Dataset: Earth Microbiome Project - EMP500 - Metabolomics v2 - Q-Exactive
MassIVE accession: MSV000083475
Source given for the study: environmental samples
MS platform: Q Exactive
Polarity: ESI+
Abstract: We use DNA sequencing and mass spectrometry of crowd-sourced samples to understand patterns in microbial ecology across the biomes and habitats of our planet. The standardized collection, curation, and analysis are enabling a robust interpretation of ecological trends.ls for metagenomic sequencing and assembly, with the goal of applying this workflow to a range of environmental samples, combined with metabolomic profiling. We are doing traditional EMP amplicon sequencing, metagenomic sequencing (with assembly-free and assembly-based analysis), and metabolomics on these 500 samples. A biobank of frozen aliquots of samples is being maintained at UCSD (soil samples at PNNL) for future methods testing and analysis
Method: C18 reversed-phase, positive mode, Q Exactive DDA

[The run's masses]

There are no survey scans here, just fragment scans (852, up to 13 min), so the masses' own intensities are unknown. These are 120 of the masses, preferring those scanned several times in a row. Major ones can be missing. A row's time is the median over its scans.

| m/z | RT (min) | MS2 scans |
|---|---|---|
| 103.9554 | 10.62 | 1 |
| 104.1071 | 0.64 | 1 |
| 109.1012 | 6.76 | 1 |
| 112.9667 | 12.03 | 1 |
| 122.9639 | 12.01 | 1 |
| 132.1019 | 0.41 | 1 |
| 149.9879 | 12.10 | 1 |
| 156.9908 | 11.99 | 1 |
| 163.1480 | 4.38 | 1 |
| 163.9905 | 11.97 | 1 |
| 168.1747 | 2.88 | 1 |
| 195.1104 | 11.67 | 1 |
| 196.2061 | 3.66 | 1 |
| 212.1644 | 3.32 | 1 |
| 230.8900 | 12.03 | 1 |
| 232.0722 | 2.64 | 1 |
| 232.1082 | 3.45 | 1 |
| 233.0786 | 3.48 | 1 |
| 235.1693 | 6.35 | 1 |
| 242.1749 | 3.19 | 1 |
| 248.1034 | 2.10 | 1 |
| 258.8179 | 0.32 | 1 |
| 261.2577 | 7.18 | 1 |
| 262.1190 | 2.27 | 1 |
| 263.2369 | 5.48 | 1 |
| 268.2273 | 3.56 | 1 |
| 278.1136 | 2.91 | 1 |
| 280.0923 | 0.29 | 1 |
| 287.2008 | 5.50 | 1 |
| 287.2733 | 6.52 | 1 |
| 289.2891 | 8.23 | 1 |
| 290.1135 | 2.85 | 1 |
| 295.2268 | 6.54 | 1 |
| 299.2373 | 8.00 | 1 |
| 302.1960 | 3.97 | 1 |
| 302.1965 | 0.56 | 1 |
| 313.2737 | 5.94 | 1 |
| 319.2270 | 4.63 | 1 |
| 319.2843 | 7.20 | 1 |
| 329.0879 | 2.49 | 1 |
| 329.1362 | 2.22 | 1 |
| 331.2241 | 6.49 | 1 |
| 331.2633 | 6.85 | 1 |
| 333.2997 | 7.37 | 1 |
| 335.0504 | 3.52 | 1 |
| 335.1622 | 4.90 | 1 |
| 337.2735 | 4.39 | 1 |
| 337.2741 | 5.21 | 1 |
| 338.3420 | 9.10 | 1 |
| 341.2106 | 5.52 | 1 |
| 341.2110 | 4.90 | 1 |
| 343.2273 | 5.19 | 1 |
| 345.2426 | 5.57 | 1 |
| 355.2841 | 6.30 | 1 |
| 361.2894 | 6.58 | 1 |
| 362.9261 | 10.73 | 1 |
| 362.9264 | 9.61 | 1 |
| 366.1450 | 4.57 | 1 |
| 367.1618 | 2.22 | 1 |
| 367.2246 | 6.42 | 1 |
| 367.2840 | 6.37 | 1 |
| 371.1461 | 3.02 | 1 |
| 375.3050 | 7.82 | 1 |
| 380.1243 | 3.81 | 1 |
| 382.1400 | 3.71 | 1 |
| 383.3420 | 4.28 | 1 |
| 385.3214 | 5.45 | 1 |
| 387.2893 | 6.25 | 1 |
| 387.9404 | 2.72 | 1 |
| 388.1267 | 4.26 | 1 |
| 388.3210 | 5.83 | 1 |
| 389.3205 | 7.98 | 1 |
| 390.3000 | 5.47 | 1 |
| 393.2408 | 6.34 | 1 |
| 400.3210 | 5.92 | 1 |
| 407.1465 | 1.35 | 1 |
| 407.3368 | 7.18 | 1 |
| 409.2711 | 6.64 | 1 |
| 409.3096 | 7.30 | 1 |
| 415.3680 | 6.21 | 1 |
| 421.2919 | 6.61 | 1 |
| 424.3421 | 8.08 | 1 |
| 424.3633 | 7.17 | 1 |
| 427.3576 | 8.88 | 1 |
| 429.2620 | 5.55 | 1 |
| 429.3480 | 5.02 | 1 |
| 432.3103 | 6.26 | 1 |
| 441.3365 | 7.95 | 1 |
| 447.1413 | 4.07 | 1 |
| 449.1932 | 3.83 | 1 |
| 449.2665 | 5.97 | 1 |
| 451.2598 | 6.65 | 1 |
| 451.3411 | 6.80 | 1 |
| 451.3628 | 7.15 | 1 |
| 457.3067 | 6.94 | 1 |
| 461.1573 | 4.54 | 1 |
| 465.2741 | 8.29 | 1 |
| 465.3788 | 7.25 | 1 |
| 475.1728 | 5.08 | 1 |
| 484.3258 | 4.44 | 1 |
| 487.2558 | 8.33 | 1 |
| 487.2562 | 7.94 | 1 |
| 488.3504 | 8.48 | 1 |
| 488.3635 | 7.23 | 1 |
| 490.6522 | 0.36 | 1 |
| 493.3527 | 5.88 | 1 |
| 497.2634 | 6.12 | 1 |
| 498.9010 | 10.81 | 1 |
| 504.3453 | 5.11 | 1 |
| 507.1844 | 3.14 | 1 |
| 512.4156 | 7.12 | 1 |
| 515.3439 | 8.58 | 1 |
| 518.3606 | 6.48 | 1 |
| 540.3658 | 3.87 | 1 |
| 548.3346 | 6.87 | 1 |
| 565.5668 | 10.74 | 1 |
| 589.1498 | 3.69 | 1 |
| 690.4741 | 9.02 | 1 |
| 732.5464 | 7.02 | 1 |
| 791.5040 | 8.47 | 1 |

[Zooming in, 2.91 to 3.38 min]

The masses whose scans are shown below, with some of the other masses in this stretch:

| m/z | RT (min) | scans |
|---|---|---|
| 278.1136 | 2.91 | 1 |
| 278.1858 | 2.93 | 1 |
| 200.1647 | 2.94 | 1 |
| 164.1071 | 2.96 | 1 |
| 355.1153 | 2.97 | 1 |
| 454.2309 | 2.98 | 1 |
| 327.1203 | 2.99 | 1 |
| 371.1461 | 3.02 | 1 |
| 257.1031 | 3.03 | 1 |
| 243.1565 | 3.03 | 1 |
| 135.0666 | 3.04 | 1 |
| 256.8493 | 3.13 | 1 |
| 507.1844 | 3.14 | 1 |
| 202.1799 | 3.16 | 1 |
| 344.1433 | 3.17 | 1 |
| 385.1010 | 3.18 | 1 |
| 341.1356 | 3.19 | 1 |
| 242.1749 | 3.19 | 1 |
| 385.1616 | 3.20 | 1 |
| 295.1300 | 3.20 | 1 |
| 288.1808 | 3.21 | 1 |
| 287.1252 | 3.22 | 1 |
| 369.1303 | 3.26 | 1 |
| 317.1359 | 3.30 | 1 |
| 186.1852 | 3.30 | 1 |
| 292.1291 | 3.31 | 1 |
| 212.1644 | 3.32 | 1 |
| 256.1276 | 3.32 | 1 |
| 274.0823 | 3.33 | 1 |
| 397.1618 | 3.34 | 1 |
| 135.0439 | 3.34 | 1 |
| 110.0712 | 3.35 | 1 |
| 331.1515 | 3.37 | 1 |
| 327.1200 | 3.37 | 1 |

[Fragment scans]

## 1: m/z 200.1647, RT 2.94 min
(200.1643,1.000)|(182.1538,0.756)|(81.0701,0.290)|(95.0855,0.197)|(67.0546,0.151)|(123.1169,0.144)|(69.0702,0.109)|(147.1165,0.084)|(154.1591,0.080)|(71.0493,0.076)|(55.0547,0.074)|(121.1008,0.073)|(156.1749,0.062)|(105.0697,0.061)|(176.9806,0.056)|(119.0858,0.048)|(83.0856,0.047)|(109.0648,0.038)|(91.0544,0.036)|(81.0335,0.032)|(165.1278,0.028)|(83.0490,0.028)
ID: C11H22NO2+; most likely C11H21NO2 as [M+H]+. No structure assigned. Confidence 0.74.
Peak assignments:
200.1643 C11H22NO2+ precursor
182.1538 C11H20NO+ (loss of H2O)
156.1749 C10H22N+ (loss of CO2)
154.1591 C10H20N+ (loss of CH2O2)
147.1165 C11H15+ (loss of 2 H2O + NH3)
123.1169 C9H15+ (loss of C2H7NO2)
119.0858 C9H11+
109.0648 C7H9O+
105.0697 C8H9+
95.0855 C7H11+ (loss of C4H11NO2)
91.0544 C7H7+
83.0856 C6H11+ (loss of C5H11NO2)
81.0701 C6H9+ (loss of C5H13NO2)
81.0335 C5H5O+
71.0493 C4H7O+ (loss of C7H15NO)
69.0702 C5H9+ (loss of C6H13NO2)
67.0546 C5H7+ (loss of C6H15NO2)
55.0547 C4H7+ (loss of C7H15NO2)
Ranked candidates:
11-iminoundecanoic acid, N=CCCCCCCCCCC(=O)O as [M+H]+: 0.25
11-amino-10-hydroxyundecanoic acid, NCC(O)CCCCCCCCC(=O)O as [M+H-H2O]+: 0.08
none of these: 0.67

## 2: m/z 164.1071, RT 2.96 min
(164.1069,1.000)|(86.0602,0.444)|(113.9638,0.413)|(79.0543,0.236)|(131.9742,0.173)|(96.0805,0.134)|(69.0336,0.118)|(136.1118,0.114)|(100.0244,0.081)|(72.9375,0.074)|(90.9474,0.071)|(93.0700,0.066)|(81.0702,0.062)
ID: Composition C10H14NO+; not identified further. Confidence 0.99.
Peak assignments:
164.1069 C10H14NO+ precursor
136.1118 C9H14N+ (loss of CO)
96.0805 C6H10N+ (loss of C4H4O)
93.0700 C7H9+ (loss of C3H5NO)
86.0602 C4H8NO+ (loss of C6H6)
81.0702 C6H9+ (loss of C4H5NO)
79.0543 C6H7+ (loss of C4H7NO)
69.0336 C4H5O+ (loss of C6H9N)

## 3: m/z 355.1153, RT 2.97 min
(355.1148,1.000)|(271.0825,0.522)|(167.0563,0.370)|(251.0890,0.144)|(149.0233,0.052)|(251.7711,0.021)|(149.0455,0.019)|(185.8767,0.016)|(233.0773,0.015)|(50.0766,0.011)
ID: Candidate ion formulas, none certain: C16H15N6O4+ 0.30; C16H23N2O3S2+ 0.08. Low-mass fragments fit 167.0563 C6H7N4O2+.

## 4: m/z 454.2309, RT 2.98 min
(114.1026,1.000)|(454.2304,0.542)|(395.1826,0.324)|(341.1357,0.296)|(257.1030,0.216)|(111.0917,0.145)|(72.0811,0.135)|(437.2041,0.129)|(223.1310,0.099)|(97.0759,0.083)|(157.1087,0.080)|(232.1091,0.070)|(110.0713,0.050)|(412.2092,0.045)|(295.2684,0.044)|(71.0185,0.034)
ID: Best ion formula, uncertain: C23H33N3NaO5+. This ion alone may not settle the call. Confidence 0.52.
Peak assignments:
454.2304 C23H33N3NaO5+ precursor
437.2041 C23H30N2NaO5+ (loss of NH3)
412.2092 C22H31NNaO5+ (loss of CH2N2)
395.1826 C22H28NaO5+ (loss of CH5N3)
341.1357 C18H22NaO5+ (loss of C5H11N3)
257.1030 C13H16NNaO3+•
223.1310 C11H20NaO3+
114.1026 C5H12N3+
111.0917 C6H11N2+
110.0713 C5H8N3+
97.0759 C5H9N2+
72.0811 C4H10N+

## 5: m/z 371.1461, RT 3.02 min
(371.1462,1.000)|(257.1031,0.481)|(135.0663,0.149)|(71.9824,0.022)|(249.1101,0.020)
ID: Candidate ion formulas, none certain: C17H19N6O4+ 0.42. Low-mass fragments fit 135.0663 C6H7N4+.

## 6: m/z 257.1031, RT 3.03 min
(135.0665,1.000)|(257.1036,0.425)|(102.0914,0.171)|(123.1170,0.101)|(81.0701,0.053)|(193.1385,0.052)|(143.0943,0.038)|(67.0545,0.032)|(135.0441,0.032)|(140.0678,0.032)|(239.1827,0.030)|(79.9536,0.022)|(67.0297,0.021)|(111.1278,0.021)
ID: Candidate ion formulas, none certain: C13H13N4O2+ 0.87. The first would be C13H12N4O2 as [M+H]+. Under C13H13N4O2+: fragment formulas: 135.0665 C6H7N4+, 81.0701 C6H9+.

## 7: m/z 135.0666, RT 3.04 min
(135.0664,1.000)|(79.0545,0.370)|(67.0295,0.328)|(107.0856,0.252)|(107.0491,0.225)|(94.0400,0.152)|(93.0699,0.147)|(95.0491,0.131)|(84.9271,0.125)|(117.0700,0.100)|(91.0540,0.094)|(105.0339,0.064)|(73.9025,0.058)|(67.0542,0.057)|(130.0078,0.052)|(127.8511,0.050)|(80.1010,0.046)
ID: Composition C6H7N4+; not identified further.

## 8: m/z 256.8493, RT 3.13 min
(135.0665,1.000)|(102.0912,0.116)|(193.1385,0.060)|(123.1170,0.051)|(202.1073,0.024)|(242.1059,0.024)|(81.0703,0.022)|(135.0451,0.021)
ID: No confident match or formula.

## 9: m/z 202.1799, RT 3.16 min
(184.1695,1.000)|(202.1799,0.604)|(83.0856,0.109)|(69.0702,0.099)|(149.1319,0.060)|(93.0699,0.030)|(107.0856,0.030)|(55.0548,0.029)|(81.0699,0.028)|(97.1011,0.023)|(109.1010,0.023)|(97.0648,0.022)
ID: Likely 11-aminoundecanoicacid, NCCCCCCCCCCC(=O)O or a close isomer (C11H23NO2, [M+H]+). Confidence 0.71.
Peak assignments:
202.1799 C11H24NO2+ precursor
184.1695 C11H22NO+ (loss of H2O)
149.1319 C11H17+ (loss of 2 H2O + NH3)
83.0856 C6H11+ (loss of C5H13NO2)
69.0702 C5H9+ (loss of C6H15NO2)

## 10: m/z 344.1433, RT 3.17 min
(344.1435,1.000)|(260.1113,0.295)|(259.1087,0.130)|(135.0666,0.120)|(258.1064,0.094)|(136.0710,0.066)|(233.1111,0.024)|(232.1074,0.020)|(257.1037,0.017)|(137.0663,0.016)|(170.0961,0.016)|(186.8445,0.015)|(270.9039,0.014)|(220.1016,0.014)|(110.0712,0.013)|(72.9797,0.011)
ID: Low-mass fragments fit 170.0961 C12H12N+, 135.0666 C6H7N4+.

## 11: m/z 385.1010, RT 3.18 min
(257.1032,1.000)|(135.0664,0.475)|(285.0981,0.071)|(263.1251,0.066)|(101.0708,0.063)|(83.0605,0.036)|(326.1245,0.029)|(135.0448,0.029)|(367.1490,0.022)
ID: Low-mass fragments fit 135.0664 C6H7N4+, 101.0708 C4H9N2O+.

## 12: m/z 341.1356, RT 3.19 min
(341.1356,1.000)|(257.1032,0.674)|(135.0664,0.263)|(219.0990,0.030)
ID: C16H17N6O3+; most likely C16H16N6O3 as [M+H]+. No structure assigned. Confidence 0.74.
Peak assignments:
341.1356 C16H17N6O3+ precursor
257.1032 C13H13N4O2+ (loss of C3H4N2O)
219.0990 C9H11N6O+ (loss of C7H6O2)
135.0664 C6H7N4+
Ranked candidates for C16H16N6O3 [M+H]+:
clathridimine, CN1C(=N)NC(=Nc2nc(Cc3ccc4c(c3)OCO4)cn2C)C1=O: 0.14
Cc1noc(CNc2ncc(Cc3ccc4c(c3)OCO4)c(N)n2)n1 (in silico): 0.05
none of these: 0.81

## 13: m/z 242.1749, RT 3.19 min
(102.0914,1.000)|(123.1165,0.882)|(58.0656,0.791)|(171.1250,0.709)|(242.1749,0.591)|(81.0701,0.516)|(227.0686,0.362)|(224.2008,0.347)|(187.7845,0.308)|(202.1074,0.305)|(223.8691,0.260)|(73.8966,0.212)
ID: Best ion formula, uncertain: C13H24NO3+. Confidence 0.71.
Peak assignments:
242.1749 C13H24NO3+ precursor
123.1165 C9H15+ (loss of C4H9NO3)
102.0914 C5H12NO+ (loss of C8H12O2)
81.0701 C6H9+ (loss of C7H15NO3)
58.0656 C3H8N+ (loss of C10H16O3)
Ranked candidates for C13H23NO3 [M+H]+:
CC1(C)CC(OC(=O)C2CC2)CC(C)(C)N1O: 0.17
CC(=COC1CC(C)(C)NC(C)(C)C1)C(=O)O: 0.03
none of these: 0.80

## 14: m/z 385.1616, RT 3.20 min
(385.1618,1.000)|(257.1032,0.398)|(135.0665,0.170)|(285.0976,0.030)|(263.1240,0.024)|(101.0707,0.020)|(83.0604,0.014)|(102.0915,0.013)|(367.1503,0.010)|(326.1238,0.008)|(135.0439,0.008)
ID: Best ion formula, uncertain: C18H21N6O4+. Confidence 0.60.
Peak assignments:
385.1618 C18H21N6O4+ precursor
285.0976 C14H13N4O3+ (loss of C4H8N2O)
257.1032 C13H13N4O2+ (loss of C5H8N2O2)
135.0665 C6H7N4+
101.0707 C4H9N2O+

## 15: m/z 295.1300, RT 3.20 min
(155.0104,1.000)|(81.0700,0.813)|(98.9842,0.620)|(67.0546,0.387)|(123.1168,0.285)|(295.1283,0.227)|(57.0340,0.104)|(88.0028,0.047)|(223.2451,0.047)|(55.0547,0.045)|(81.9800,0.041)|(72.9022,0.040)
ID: Best ion formula, uncertain: C17H20NaO3+. This ion alone may not settle the call. Confidence 0.64.
Peak assignments:
295.1283 C17H20NaO3+ precursor
123.1168 C9H15+ (loss of C8H5NaO3)
81.0700 C6H9+
67.0546 C5H7+
57.0340 C3H5O+
55.0547 C4H7+

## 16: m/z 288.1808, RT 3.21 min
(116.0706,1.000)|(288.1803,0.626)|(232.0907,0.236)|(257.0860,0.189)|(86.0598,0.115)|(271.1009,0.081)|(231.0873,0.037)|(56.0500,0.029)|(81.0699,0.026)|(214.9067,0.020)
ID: Best ion formula, uncertain: C14H26NO5+. Confidence 0.68.
Peak assignments:
288.1803 C14H26NO5+ precursor
116.0706 C5H10NO2+ (loss of C9H16O3)
86.0598 C4H8NO+

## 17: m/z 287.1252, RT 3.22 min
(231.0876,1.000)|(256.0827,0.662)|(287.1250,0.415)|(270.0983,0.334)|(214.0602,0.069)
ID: Best ion formula, uncertain: C13H15N6O2+. Confidence 0.66.
Peak assignments:
287.1250 C13H15N6O2+ precursor
270.0983 C13H12N5O2+ (loss of NH3)
256.0827 C12H10N5O2+ (loss of CH5N)
231.0876 C11H11N4O2+ (loss of C2H4N2)

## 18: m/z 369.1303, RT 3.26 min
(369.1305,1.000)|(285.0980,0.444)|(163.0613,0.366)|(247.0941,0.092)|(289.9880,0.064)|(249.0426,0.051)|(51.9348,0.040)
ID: Candidate ion formulas, none certain: C17H25N2O3S2+ 0.20.

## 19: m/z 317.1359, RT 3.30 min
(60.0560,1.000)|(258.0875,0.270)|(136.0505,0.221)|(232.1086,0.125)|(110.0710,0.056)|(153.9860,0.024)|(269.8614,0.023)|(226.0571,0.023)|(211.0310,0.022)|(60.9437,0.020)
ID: Best ion formula, uncertain: C16H22NaO5+. This ion alone may not settle the call. Confidence 0.69.
Peak assignments:
232.1086 C14H16O3+•

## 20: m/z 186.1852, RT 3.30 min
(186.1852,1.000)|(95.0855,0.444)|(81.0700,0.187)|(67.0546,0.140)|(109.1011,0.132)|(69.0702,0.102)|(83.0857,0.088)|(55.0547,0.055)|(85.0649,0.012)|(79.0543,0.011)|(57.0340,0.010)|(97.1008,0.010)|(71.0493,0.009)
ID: Composition C11H24NO+; not identified further. Confidence 1.00.
Peak assignments:
186.1852 C11H24NO+ precursor
109.1011 C8H13+
95.0855 C7H11+
83.0857 C6H11+ (loss of C5H13NO)
81.0700 C6H9+
69.0702 C5H9+ (loss of C6H15NO)
67.0546 C5H7+
55.0547 C4H7+ (loss of C7H17NO)

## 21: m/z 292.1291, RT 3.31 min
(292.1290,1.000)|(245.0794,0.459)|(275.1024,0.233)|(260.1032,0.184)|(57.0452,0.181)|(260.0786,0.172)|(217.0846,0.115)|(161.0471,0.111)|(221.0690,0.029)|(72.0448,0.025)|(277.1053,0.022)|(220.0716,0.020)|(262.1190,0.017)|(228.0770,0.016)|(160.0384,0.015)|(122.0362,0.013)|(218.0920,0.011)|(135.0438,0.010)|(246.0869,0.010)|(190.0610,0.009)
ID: C14H18N3O4+; most likely C14H17N3O4 as [M+H]+. No structure assigned. Confidence 0.84.
Peak assignments:
292.1290 C14H18N3O4+ precursor
275.1024 C14H15N2O4+ (loss of NH3)
260.1032 C13H14N3O3+ (loss of CH4O)
260.0786 C13H12N2O4+•
245.0794 C12H11N3O3+•
220.0716 C10H10N3O3+ (loss of C4H8O)
217.0846 C11H11N3O2+•
161.0471 C9H7NO2+•
72.0448 C3H6NO+
57.0452 C2H5N2+

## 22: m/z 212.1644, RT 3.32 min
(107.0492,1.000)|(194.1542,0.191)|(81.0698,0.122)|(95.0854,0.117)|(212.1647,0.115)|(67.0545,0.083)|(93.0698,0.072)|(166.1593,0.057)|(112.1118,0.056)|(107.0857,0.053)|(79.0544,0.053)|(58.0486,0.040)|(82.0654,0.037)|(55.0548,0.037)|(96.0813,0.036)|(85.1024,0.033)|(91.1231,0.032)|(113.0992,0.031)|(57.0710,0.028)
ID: Composition C12H22NO2+; not identified further. Confidence 1.00.
Peak assignments:
212.1647 C12H22NO2+ precursor
194.1542 C12H20NO+ (loss of H2O)
166.1593 C11H20N+ (loss of CH2O2)
112.1118 C7H14N+ (loss of C5H8O2)
107.0857 C8H11+ (loss of C4H11NO2)
107.0492 C7H7O+
95.0854 C7H11+ (loss of C5H11NO2)
93.0698 C7H9+ (loss of C5H13NO2)
81.0698 C6H9+ (loss of C6H13NO2)
79.0544 C6H7+ (loss of C6H15NO2)
67.0545 C5H7+ (loss of C7H15NO2)

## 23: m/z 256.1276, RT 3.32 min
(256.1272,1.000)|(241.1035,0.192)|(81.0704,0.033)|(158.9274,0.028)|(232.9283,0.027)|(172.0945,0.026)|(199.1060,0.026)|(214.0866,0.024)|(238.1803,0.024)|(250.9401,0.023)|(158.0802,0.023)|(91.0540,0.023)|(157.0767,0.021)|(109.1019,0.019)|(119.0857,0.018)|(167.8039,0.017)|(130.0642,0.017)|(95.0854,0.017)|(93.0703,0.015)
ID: Low-mass fragments fit 95.0854 C7H11+, 91.0540 C7H7+.

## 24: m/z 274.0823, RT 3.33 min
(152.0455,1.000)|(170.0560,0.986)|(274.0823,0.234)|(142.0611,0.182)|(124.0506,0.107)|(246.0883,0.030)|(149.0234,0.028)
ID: C13H12N3O4+; most likely C13H11N3O4 as [M+H]+. No structure assigned. Confidence 0.99.
Peak assignments:
274.0823 C13H12N3O4+ precursor
170.0560 C6H8N3O3+ (loss of C7H4O)
152.0455 C6H6N3O2+ (loss of C7H6O2)
142.0611 C5H8N3O2+ (loss of C8H4O2)
124.0506 C5H6N3O+ (loss of C8H6O3)

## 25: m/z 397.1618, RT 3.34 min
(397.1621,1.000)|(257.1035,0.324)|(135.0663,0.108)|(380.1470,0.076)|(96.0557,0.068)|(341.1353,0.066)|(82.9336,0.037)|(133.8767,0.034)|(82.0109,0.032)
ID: Candidate ion formulas, none certain: C19H21N6O4+ 0.27. Low-mass fragments fit 135.0663 C6H7N4+, 96.0557 C4H6N3+.

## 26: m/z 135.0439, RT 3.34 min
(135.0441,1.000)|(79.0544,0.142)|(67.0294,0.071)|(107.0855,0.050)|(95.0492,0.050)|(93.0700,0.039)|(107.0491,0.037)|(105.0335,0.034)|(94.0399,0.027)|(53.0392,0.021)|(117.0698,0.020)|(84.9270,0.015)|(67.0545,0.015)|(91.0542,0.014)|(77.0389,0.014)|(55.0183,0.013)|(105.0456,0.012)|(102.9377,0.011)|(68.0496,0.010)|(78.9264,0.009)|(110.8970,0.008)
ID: Composition C8H7O2+; not identified further. Confidence 0.93.
Peak assignments:
135.0441 C8H7O2+ precursor
107.0491 C7H7O+ (loss of CO)
105.0335 C7H5O+ (loss of CH2O)
91.0542 C7H7+ (loss of CO2)
79.0544 C6H7+ (loss of C2O2)
77.0389 C6H5+ (loss of C2H2O2)
55.0183 C3H3O+ (loss of C5H4O)
53.0392 C4H5+ (loss of C4H2O2)
Ranked candidates for C8H8O3 [M+H-H2O]+:
Piperonyl alcohol, OCc1ccc2c(c1)OCO2: 0.11
none of these: 0.89

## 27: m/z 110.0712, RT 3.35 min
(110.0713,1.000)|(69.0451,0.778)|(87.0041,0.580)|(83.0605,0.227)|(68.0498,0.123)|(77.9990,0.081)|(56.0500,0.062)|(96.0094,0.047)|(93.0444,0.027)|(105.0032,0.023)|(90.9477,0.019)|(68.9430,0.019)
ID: Composition C5H8N3+; not identified further. Confidence 1.00.
Peak assignments:
110.0713 C5H8N3+ precursor
83.0605 C4H7N2+ (loss of HCN)
69.0451 C3H5N2+ (loss of C2H3N)
68.0498 C4H6N+ (loss of CH2N2)
56.0500 C3H6N+ (loss of C2H2N2)

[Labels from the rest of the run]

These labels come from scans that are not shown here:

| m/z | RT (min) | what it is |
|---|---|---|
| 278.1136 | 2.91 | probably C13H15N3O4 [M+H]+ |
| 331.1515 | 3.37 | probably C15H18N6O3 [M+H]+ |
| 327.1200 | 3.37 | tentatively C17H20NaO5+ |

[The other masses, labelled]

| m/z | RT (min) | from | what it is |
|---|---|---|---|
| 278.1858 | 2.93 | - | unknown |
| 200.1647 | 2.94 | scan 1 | probably C11H21NO2 [M+H]+ |
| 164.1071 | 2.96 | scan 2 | C10H14NO+ |
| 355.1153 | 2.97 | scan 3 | unknown |
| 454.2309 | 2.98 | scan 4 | tentatively C23H33N3NaO5+ |
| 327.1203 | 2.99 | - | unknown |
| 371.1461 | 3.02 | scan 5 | unknown |
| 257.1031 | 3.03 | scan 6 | unknown |
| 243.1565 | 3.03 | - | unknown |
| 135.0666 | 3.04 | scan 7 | probably C6H7N4+ |
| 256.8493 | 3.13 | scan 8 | unknown |
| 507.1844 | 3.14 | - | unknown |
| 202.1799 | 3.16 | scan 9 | likely 11-aminoundecanoicacid or an isomer, C11H23NO2 [M+H]+, usually a lab contaminant |
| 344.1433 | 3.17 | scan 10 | unknown |
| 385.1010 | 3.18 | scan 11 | unknown |
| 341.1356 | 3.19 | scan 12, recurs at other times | probably C16H16N6O3 [M+H]+ (perhaps background, or a peak's tail) |
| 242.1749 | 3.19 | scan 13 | tentatively C13H24NO3+ |
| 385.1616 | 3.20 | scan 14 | tentatively C18H21N6O4+ |
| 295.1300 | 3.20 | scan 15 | tentatively C17H20NaO3+ |
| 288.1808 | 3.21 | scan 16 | tentatively C14H26NO5+ |
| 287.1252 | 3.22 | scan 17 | tentatively C13H15N6O2+ |
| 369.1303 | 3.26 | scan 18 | unknown |
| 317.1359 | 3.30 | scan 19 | tentatively C16H22NaO5+ |
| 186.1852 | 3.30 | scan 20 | C11H24NO+ |
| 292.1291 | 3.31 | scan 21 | probably C14H17N3O4 [M+H]+ |
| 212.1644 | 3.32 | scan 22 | C12H22NO2+ |
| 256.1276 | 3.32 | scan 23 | unknown |
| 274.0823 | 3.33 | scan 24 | probably C13H11N3O4 [M+H]+ |
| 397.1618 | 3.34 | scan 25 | unknown |
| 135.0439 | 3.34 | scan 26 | C8H7O2+ |
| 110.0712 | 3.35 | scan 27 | C5H8N3+ |